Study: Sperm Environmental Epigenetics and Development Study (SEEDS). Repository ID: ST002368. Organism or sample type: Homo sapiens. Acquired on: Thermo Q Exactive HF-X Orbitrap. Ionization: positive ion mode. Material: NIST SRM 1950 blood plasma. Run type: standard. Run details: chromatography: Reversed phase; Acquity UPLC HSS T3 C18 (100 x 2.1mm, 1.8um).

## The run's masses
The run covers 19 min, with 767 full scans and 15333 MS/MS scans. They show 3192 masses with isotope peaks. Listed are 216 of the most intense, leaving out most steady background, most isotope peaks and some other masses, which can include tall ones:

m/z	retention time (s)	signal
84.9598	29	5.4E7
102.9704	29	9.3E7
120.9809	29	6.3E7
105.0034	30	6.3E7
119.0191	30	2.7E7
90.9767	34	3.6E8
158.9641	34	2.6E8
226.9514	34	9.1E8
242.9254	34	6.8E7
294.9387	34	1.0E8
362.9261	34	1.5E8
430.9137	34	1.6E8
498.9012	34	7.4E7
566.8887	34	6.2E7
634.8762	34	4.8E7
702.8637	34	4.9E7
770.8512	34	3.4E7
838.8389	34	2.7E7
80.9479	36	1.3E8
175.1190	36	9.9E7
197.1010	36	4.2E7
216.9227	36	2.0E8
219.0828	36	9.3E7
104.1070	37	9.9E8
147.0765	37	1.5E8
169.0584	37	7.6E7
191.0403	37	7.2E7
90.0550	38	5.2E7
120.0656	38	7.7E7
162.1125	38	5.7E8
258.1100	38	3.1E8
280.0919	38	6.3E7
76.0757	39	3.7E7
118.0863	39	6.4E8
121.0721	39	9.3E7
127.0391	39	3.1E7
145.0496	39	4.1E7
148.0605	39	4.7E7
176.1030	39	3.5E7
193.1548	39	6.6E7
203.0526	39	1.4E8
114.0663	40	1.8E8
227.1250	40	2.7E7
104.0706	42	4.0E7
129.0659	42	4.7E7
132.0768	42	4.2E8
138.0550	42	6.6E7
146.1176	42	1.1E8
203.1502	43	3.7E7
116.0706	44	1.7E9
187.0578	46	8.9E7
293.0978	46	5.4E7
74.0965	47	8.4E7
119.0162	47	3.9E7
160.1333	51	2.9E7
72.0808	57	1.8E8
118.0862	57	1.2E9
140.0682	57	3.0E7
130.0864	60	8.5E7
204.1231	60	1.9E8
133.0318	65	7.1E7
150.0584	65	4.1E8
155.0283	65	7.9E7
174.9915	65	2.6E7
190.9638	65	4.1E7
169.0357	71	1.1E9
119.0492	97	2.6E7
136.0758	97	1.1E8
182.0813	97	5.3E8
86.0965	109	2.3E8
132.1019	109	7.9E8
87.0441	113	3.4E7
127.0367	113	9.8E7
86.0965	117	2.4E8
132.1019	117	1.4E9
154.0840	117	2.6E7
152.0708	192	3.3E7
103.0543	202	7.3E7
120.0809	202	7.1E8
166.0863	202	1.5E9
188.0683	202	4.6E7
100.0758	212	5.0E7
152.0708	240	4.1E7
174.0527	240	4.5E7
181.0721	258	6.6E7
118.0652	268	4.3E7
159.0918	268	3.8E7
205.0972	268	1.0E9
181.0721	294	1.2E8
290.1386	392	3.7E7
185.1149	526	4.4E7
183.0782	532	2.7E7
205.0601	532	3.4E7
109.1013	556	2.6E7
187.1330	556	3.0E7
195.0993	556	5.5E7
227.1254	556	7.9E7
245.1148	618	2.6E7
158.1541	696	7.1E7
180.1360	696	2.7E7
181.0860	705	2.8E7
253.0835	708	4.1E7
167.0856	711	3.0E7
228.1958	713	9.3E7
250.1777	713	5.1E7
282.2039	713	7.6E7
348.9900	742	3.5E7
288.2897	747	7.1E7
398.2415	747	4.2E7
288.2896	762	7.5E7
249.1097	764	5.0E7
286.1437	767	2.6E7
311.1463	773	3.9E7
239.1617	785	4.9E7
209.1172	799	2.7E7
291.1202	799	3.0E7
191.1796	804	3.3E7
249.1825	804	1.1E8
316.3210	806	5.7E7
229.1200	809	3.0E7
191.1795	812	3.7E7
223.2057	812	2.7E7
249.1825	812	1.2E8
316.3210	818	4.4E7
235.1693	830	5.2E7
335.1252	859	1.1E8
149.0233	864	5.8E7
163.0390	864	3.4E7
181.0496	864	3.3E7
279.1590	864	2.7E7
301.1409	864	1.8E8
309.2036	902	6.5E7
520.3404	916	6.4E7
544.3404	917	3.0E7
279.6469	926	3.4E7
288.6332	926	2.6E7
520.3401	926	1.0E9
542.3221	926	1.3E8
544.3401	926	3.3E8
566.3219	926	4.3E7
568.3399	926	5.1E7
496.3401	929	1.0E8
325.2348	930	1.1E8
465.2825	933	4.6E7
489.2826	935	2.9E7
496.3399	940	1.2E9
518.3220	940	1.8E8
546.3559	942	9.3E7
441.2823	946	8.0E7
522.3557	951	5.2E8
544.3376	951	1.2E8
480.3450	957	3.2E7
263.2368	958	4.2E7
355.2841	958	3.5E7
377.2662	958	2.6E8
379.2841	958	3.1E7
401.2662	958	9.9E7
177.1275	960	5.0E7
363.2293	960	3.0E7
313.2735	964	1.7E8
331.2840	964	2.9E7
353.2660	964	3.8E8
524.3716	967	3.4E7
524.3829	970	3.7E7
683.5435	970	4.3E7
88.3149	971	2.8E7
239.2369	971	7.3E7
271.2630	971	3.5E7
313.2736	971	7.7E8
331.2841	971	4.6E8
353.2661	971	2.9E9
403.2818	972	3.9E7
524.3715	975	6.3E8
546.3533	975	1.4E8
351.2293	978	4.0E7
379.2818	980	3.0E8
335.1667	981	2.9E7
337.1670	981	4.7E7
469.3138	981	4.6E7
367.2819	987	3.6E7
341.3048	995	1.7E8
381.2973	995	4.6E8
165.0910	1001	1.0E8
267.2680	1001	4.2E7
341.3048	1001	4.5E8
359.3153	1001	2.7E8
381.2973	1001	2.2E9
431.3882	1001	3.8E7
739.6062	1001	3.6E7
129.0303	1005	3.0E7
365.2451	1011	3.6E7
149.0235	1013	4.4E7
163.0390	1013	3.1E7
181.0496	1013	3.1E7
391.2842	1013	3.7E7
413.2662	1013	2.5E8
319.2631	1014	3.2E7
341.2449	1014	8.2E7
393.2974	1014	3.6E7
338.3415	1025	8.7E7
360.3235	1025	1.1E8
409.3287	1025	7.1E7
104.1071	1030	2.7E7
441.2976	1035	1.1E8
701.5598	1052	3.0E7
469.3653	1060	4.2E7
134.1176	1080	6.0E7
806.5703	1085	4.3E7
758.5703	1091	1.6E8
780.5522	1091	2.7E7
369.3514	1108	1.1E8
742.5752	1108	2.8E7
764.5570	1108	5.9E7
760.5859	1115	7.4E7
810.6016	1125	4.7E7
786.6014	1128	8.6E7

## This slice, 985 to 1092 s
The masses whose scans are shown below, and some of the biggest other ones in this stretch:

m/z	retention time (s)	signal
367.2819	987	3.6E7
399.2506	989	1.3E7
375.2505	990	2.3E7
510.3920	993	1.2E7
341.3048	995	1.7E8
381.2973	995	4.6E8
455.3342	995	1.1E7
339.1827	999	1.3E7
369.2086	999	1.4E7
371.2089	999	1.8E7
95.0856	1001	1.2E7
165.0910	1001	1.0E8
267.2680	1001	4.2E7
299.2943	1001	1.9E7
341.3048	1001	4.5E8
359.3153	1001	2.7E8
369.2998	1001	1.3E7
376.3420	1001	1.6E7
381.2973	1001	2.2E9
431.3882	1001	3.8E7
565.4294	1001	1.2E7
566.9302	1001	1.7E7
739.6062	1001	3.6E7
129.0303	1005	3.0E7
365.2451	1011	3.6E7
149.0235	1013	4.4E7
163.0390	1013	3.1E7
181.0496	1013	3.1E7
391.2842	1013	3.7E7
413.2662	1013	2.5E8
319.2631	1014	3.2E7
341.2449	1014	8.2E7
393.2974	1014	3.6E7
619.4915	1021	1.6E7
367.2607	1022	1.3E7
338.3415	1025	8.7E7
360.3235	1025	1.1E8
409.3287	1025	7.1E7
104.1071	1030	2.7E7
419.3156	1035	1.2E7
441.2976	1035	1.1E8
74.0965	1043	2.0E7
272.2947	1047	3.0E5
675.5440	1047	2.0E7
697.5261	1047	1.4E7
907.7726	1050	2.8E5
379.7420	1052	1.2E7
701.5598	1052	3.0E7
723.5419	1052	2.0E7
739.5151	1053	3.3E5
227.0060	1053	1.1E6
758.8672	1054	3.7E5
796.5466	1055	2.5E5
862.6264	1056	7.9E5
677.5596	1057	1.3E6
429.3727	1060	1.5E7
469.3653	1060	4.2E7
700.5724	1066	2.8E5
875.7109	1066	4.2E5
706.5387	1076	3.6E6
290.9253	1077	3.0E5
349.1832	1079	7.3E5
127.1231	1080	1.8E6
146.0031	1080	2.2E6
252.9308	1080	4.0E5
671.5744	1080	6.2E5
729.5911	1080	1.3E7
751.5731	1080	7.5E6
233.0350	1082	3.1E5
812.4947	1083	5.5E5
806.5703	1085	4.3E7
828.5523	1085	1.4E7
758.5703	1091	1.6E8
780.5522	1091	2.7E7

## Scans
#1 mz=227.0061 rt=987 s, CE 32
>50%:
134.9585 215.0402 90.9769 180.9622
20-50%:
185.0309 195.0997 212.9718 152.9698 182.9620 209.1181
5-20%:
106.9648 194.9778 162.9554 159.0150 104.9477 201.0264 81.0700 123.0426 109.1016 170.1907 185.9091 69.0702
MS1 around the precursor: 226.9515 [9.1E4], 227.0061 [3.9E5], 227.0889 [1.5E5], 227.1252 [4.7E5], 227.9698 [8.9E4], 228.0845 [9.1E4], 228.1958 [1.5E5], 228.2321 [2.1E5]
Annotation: Probably not a sample metabolite as such: nickel adduct ion, NiC6H12NO3Na+. The spectrum may be mixed.

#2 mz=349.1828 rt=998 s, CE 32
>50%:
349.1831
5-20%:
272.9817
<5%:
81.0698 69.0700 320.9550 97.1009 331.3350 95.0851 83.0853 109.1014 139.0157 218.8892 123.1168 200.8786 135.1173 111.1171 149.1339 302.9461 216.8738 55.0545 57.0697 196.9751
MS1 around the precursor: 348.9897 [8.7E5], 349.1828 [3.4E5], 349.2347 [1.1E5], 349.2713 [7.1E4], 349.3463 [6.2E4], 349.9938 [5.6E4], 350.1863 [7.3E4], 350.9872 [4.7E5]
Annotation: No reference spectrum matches. No formula scored well. Low-mass fragments fit 135.1173 C10H15+, 123.1168 C9H15+, 111.1171 C8H15+, 109.1014 C8H13+, 97.1009 C7H13+, 95.0851 C7H11+, 83.0853 C6H11+, 81.0698 C6H9+, 69.0700 C5H9+, 57.0697 C4H9+, 55.0545 C4H7+. The spectrum may be mixed.

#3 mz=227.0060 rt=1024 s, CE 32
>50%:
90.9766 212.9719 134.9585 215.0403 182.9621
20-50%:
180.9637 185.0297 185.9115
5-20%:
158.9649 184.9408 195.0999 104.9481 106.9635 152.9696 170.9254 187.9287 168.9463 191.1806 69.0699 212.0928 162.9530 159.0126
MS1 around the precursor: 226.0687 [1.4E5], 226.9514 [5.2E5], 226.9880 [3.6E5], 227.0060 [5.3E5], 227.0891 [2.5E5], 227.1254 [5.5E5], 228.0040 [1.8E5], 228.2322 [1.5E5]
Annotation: Likely inorganic or metal-containing ion. The spectrum may be mixed.

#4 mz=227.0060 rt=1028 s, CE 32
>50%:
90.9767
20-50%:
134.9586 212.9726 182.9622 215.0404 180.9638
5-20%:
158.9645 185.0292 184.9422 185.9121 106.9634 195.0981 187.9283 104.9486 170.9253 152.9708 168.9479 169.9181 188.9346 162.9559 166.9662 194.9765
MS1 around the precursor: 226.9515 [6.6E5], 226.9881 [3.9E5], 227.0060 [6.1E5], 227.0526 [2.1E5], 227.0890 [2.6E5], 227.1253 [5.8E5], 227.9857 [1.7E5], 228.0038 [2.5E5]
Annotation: Likely inorganic or metal-containing ion. The spectrum may be mixed.

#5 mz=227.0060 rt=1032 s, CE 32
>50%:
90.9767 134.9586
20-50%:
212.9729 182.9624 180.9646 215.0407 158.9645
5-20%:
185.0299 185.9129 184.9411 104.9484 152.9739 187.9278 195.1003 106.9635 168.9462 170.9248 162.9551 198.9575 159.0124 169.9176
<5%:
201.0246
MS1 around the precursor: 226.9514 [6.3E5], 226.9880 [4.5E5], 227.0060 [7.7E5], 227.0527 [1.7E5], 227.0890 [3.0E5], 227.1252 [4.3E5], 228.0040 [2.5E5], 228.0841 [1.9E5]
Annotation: Likely inorganic or metal-containing ion. The spectrum may be mixed.

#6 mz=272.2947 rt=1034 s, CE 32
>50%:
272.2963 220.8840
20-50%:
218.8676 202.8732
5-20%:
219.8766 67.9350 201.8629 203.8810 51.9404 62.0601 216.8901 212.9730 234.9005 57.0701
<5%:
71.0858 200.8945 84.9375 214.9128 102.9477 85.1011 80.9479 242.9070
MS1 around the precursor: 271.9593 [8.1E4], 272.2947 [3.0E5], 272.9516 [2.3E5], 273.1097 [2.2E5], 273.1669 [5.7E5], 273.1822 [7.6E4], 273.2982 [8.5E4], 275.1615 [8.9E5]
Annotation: Likely inorganic or metal-containing ion. The spectrum may be mixed.

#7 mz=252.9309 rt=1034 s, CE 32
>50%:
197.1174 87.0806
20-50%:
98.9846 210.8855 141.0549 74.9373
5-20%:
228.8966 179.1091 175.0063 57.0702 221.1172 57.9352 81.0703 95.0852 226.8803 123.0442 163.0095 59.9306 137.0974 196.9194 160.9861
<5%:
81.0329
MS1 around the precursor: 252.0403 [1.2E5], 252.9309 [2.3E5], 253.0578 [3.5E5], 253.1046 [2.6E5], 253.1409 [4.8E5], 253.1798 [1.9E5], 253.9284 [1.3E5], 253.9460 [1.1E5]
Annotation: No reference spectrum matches. No formula scored well. The spectrum may be mixed.

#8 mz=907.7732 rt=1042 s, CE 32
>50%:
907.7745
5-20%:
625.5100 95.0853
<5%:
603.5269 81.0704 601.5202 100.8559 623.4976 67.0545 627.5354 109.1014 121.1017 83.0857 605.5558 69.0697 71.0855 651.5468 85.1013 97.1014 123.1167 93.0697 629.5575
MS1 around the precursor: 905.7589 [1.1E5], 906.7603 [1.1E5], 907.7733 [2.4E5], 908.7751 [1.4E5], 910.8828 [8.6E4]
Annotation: Tentative composition C59H103O6+. This ion alone may not settle the call.
Peak assignments: 67.0545 = C5H7+; 69.0697 = C5H9+; 71.0855 = C5H11+; 81.0704 = C6H9+; 83.0857 = C6H11+; 85.1013 = C6H13+; 93.0697 = C7H9+; 95.0853 = C7H11+; 97.1014 = C7H13+; 109.1014 = C8H13+; 121.1017 = C9H13+; 123.1167 = C9H15+; 601.5202 = C39H69O4+; 627.5354 = C41H71O4+; 907.7745 = C59H103O6+ precursor

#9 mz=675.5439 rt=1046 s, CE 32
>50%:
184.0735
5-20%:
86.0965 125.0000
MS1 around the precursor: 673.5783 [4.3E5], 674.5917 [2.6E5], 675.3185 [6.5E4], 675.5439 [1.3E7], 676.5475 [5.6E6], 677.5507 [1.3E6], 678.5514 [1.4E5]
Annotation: SM 32:1;O2, C37H75N2O6P, [M+H]+; sphingomyelin by its class-specific fragments.
Peak assignments: 86.0965 = C5H12N+; 125.0000 = C2H6O4P+; 184.0735 = C5H15NO4P+

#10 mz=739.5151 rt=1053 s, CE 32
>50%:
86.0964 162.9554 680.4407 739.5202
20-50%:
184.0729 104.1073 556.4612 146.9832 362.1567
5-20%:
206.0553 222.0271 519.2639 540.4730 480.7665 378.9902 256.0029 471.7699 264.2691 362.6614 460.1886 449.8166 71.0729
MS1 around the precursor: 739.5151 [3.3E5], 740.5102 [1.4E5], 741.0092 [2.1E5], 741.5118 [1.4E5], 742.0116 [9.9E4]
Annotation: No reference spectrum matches. No formula scored well. Mass differences fit C3H9N to 680.4407. Low-mass fragments fit 104.1073 C5H14NO+, 86.0964 C5H12N+. Often a marker: 104.1073 (choline); isomers are possible.

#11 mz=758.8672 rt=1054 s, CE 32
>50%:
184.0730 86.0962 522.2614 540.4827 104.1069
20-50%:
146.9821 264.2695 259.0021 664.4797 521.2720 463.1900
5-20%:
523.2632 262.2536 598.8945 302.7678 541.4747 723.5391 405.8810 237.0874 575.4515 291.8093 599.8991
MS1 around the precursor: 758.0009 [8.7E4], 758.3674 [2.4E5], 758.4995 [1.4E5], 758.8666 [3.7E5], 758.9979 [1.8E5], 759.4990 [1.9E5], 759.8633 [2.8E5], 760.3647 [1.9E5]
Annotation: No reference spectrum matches. No formula scored well. Low-mass fragments fit 104.1069 C5H14NO+, 86.0962 C5H12N+. Often a marker: 104.1069 (choline); isomers are possible. The spectrum may be mixed.

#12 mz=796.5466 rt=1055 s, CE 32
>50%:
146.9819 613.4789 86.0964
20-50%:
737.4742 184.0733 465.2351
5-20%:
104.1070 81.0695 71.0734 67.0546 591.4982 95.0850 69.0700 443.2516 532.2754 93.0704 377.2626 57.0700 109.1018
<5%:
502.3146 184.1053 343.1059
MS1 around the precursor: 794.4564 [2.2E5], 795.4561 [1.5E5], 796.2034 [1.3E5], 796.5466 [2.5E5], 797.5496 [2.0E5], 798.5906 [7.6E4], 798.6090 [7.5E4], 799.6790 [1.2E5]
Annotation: Probably PC 34:2;O, C42H80NO9P, as [M+Na]+.
Peak assignments: 57.0700 = C4H9+; 67.0546 = C5H7+; 69.0700 = C5H9+; 81.0695 = C6H9+; 86.0964 = C5H12N+; 93.0704 = C7H9+; 95.0850 = C7H11+; 104.1070 = C5H14NO+; 109.1018 = C8H13+; 146.9819 = C2H5NaO4P+; 737.4742 = C39H71NaO9P+ (loss of C3H9N)

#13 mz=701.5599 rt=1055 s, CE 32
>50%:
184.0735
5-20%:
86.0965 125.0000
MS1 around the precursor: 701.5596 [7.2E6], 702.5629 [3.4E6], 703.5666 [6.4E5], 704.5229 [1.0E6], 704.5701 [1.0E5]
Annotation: sphingomyelin; SM 34:2;O2; C39H77N2O6P; [M+H]+.
Peak assignments: 86.0965 = C5H12N+; 125.0000 = C2H6O4P+; 184.0735 = C5H15NO4P+

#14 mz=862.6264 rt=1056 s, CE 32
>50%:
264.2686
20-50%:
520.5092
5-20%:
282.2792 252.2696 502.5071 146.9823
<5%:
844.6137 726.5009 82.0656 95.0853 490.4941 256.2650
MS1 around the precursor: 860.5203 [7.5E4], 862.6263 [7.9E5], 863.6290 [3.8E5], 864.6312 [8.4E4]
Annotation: Level 3: C46H87NO13 | [M+H]+ | Hex2Cer 18:1;O2/16:0 or isomer.
Peak assignments: 82.0656 = C5H8N+; 95.0853 = C7H11+; 252.2696 = C17H34N+; 264.2686 = C18H34N+; 282.2792 = C18H36NO+; 520.5092 = C34H66NO2+; 844.6137 = C46H86NO12+ (loss of H2O)

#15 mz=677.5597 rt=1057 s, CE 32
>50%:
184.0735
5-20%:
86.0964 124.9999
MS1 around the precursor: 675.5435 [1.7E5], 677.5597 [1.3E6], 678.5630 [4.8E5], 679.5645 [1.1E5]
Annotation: Fragments are those of a sphingomyelin. Mass fits SM 32:0;O2, C37H77N2O6P, as [M+H]+.
Peak assignments: 86.0964 = C5H12N+; 124.9999 = C2H6O4P+; 184.0735 = C5H15NO4P+

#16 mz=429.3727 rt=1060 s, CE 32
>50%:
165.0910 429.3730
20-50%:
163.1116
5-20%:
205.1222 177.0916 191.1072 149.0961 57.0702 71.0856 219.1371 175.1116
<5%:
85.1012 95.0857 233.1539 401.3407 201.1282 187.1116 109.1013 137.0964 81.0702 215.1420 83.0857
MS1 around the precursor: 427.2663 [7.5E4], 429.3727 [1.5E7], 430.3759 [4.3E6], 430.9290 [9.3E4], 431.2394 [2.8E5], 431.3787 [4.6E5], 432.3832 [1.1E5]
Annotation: Composition C29H49O2+; not identified further.
Peak assignments: 57.0702 = C4H9+; 71.0856 = C5H11+; 85.1012 = C6H13+; 95.0857 = C7H11+; 149.0961 = C10H13O+; 163.1116 = C11H15O+; 165.0910 = C10H13O2+; 175.1116 = C12H15O+; 177.0916 = C11H13O2+; 191.1072 = C12H15O2+; 205.1222 = C13H17O2+; 429.3730 = C29H49O2+ precursor

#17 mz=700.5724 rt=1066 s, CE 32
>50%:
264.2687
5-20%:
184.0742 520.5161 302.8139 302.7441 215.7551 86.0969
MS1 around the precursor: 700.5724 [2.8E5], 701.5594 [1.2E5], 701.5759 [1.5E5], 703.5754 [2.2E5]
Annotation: Level 3: HexCer 18:1;O2/16:0 | C40H77NO8 | [M+H]+.
Peak assignments: 264.2687 = C18H34N+

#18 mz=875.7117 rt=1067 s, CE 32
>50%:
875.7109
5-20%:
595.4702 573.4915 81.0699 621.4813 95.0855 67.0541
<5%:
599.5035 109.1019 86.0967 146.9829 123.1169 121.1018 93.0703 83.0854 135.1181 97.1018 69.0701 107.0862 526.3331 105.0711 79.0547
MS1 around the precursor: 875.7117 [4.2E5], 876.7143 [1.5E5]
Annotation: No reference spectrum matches. No formula scored well. Low-mass fragments fit 123.1169 C9H15+, 121.1018 C9H13+, 95.0855 C7H11+, 93.0703 C7H9+, 86.0967 C5H12N+, 83.0854 C6H11+, 81.0699 C6H9+, 79.0547 C6H7+, 69.0701 C5H9+, 67.0541 C5H7+.

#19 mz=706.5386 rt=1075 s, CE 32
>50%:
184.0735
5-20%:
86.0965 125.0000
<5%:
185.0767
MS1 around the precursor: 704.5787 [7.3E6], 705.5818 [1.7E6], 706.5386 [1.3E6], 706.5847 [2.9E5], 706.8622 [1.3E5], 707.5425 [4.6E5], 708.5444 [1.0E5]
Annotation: phosphatidylcholine; PC 30:0; C38H76NO8P; [M+H]+. Only the total of carbons and double bonds is known.
Peak assignments: 86.0965 = C5H12N+; 125.0000 = C2H6O4P+; 184.0735 = C5H15NO4P+

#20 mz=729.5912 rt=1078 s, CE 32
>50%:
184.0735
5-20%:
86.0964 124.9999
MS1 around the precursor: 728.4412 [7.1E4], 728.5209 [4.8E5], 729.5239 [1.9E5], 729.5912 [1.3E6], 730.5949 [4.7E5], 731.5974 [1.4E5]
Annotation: [M+H]+ of SM 36:2;O2, C41H81N2O6P (rule-based lipid annotation). Sum composition; the individual chains are not resolved.
Peak assignments: 86.0964 = C5H12N+; 124.9999 = C2H6O4P+; 184.0735 = C5H15NO4P+

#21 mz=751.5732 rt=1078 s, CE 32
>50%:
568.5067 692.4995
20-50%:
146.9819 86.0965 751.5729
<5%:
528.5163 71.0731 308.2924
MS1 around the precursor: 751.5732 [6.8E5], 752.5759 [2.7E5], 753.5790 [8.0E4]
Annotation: Appears at about the same time as scan 20, and the two masses fit one molecule, C41H81N2O6P, as [M+H]+ there and [M+Na]+ here. The ion is then C41H81N2NaO6P+.
Peak assignments: 86.0965 = C5H12N+; 146.9819 = C2H5NaO4P+; 568.5067 = C36H67NNaO2+ (loss of C5H14NO4P); 692.4995 = C38H72NNaO6P+ (loss of C3H9N); 751.5729 = C41H81N2NaO6P+ precursor

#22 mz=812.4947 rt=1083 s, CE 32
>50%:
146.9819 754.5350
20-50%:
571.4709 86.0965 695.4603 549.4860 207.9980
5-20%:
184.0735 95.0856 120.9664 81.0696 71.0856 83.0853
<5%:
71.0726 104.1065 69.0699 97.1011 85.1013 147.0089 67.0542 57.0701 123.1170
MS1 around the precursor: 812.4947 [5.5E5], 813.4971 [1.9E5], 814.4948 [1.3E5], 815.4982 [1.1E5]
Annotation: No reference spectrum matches. No formula scored well. Low-mass fragments fit 95.0856 C7H11+, 86.0965 C5H12N+, 83.0853 C6H11+, 81.0696 C6H9+, 71.0856 C5H11+.

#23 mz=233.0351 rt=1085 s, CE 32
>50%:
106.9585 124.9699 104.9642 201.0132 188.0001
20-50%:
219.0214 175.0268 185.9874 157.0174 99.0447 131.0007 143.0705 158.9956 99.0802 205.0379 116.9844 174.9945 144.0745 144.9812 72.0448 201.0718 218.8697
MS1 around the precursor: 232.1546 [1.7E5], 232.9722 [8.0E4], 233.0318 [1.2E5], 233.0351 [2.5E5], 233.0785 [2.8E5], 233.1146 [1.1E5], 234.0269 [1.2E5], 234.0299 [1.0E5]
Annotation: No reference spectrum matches. No formula scored well. Low-mass fragments fit 72.0448 C3H6NO+. The spectrum may be mixed.

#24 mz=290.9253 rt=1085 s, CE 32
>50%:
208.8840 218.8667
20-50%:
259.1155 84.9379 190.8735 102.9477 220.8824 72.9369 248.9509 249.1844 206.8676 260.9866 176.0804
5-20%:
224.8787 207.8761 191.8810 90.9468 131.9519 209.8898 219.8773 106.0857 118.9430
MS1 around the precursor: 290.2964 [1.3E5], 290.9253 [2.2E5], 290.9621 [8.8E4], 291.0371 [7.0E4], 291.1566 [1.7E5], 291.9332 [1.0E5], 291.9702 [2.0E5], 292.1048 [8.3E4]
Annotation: Likely inorganic or metal-containing ion. The spectrum may be mixed.

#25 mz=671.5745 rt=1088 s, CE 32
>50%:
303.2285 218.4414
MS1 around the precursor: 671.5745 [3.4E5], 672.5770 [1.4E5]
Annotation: Composition C45H76NaO2+; not identified further. A better scan would help confirm this.

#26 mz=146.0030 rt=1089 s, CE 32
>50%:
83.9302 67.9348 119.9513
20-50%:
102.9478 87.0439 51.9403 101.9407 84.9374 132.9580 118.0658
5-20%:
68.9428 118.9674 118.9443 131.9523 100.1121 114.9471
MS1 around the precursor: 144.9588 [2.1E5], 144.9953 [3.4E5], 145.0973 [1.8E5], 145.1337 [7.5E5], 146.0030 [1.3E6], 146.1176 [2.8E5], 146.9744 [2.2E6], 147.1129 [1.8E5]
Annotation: Likely inorganic or metal-containing ion.

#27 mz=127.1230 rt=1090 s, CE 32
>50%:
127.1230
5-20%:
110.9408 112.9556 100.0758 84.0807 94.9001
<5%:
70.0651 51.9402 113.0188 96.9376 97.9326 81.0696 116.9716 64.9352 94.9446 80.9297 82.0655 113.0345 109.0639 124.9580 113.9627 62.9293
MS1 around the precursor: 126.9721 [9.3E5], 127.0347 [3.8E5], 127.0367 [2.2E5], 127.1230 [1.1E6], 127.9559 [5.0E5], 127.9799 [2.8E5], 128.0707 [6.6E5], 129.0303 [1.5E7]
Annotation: Composition C7H15N2+; not identified further. This ion alone may not settle the call. The spectrum may be mixed.

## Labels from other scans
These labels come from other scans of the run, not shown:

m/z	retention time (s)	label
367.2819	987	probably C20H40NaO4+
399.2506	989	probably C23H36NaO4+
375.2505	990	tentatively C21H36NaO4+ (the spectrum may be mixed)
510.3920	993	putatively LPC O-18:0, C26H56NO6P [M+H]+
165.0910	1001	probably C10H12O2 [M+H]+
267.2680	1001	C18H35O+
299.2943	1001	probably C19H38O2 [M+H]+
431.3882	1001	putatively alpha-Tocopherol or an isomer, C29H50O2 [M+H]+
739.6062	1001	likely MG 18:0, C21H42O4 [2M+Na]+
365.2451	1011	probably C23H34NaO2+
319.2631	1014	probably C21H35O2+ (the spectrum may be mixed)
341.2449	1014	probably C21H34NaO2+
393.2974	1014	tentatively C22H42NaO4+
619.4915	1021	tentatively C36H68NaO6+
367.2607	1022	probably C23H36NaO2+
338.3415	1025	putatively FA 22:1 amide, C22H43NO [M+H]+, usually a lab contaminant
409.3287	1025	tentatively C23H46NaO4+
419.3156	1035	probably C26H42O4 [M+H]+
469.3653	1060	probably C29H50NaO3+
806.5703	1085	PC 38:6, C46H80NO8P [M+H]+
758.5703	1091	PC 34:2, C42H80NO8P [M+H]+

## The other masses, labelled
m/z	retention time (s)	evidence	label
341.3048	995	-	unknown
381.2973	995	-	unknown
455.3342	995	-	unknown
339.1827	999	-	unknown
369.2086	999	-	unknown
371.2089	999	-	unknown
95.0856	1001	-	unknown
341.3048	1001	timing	probably [M+H-H2O]+ of the molecule that gives 739.6062 (likely MG 18:0)
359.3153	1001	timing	probably [M+H]+ of the molecule that gives 739.6062 (likely MG 18:0)
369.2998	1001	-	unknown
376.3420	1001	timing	probably [M+NH4]+ of the molecule that gives 739.6062 (likely MG 18:0)
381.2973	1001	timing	probably [M+Na]+ of the molecule that gives 739.6062 (likely MG 18:0)
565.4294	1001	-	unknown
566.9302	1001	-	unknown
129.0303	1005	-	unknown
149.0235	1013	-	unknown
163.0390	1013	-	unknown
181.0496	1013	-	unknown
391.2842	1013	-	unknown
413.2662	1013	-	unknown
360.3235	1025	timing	probably [M+Na]+ of the molecule that gives 338.3415 (putatively FA 22:1 amide), usually a lab contaminant
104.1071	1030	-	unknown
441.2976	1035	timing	probably [M+Na]+ of the molecule that gives 419.3156 (C26H42O4)
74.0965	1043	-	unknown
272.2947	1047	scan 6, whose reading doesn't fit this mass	unknown
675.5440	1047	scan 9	SM 32:1;O2, C37H75N2O6P [M+H]+
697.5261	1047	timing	probably [M+Na]+ of the molecule that gives 675.5440 (SM 32:1;O2)
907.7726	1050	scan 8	tentatively C59H103O6+
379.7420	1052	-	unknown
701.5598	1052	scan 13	SM 34:2;O2, C39H77N2O6P [M+H]+
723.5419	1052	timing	probably [M+Na]+ of the molecule that gives 701.5598 (SM 34:2;O2)
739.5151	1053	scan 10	unknown
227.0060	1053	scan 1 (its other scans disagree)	probably a nickel adduct ion
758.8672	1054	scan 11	unknown
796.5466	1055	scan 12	likely PC 34:2;O, C42H80NO9P [M+Na]+
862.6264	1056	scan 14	tentatively Hex2Cer 18:1;O2/16:0 or an isomer, C46H87NO13 [M+H]+
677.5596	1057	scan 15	SM 32:0;O2, C37H77N2O6P [M+H]+
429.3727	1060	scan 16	C29H49O2+
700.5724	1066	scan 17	HexCer 18:1;O2/16:0, C40H77NO8 [M+H]+
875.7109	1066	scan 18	unknown
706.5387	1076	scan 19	PC 30:0, C38H76NO8P [M+H]+
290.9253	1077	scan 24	probably an inorganic or metal-containing ion
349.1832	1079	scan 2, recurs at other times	unknown (perhaps background, or a peak's tail)
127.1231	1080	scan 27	probably C7H15N2+ (the spectrum may be mixed)
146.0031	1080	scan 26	probably an inorganic or metal-containing ion
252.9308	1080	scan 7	unknown
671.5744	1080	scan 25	probably C45H76NaO2+
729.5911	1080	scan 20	SM 36:2;O2, C41H81N2O6P [M+H]+
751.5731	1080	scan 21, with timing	probably [M+Na]+ of the molecule that gives 729.5911 (SM 36:2;O2)
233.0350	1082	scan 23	unknown
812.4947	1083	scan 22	unknown
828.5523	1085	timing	probably [M+Na]+ of the molecule that gives 806.5703 (PC 38:6)
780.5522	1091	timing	probably [M+Na]+ of the molecule that gives 758.5703 (PC 34:2)

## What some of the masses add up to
- At 1001 s, 5 masses probably come from one molecule, likely MG 18:0 (C21H42O4): 739.6062 [2M+Na]+, 359.3153 [M+H]+, 381.2973 [M+Na]+, 376.3420 [M+NH4]+ and 341.3048 [M+H-H2O]+.
- At 1025 s, 2 masses probably come from one molecule, putatively FA 22:1 amide (C22H43NO), usually a lab contaminant: 338.3415 [M+H]+ and 360.3235 [M+Na]+.
- At 1035 s, 2 masses probably come from one molecule, C26H42O4: 419.3156 [M+H]+ and 441.2976 [M+Na]+.
- At 1047 s, 2 masses probably come from one molecule, SM 32:1;O2 (C37H75N2O6P): 675.5440 [M+H]+ and 697.5261 [M+Na]+.
- At 1052 s, 2 masses probably come from one molecule, SM 34:2;O2 (C39H77N2O6P): 701.5598 [M+H]+ and 723.5419 [M+Na]+.
- At 1080 s, 2 masses probably come from one molecule, SM 36:2;O2 (C41H81N2O6P): 729.5911 [M+H]+ and 751.5731 [M+Na]+.
- At 1085 s, 2 masses probably come from one molecule, PC 38:6 (C46H80NO8P): 806.5703 [M+H]+ and 828.5523 [M+Na]+.
- At 1091 s, 2 masses probably come from one molecule, PC 34:2 (C42H80NO8P): 758.5703 [M+H]+ and 780.5522 [M+Na]+.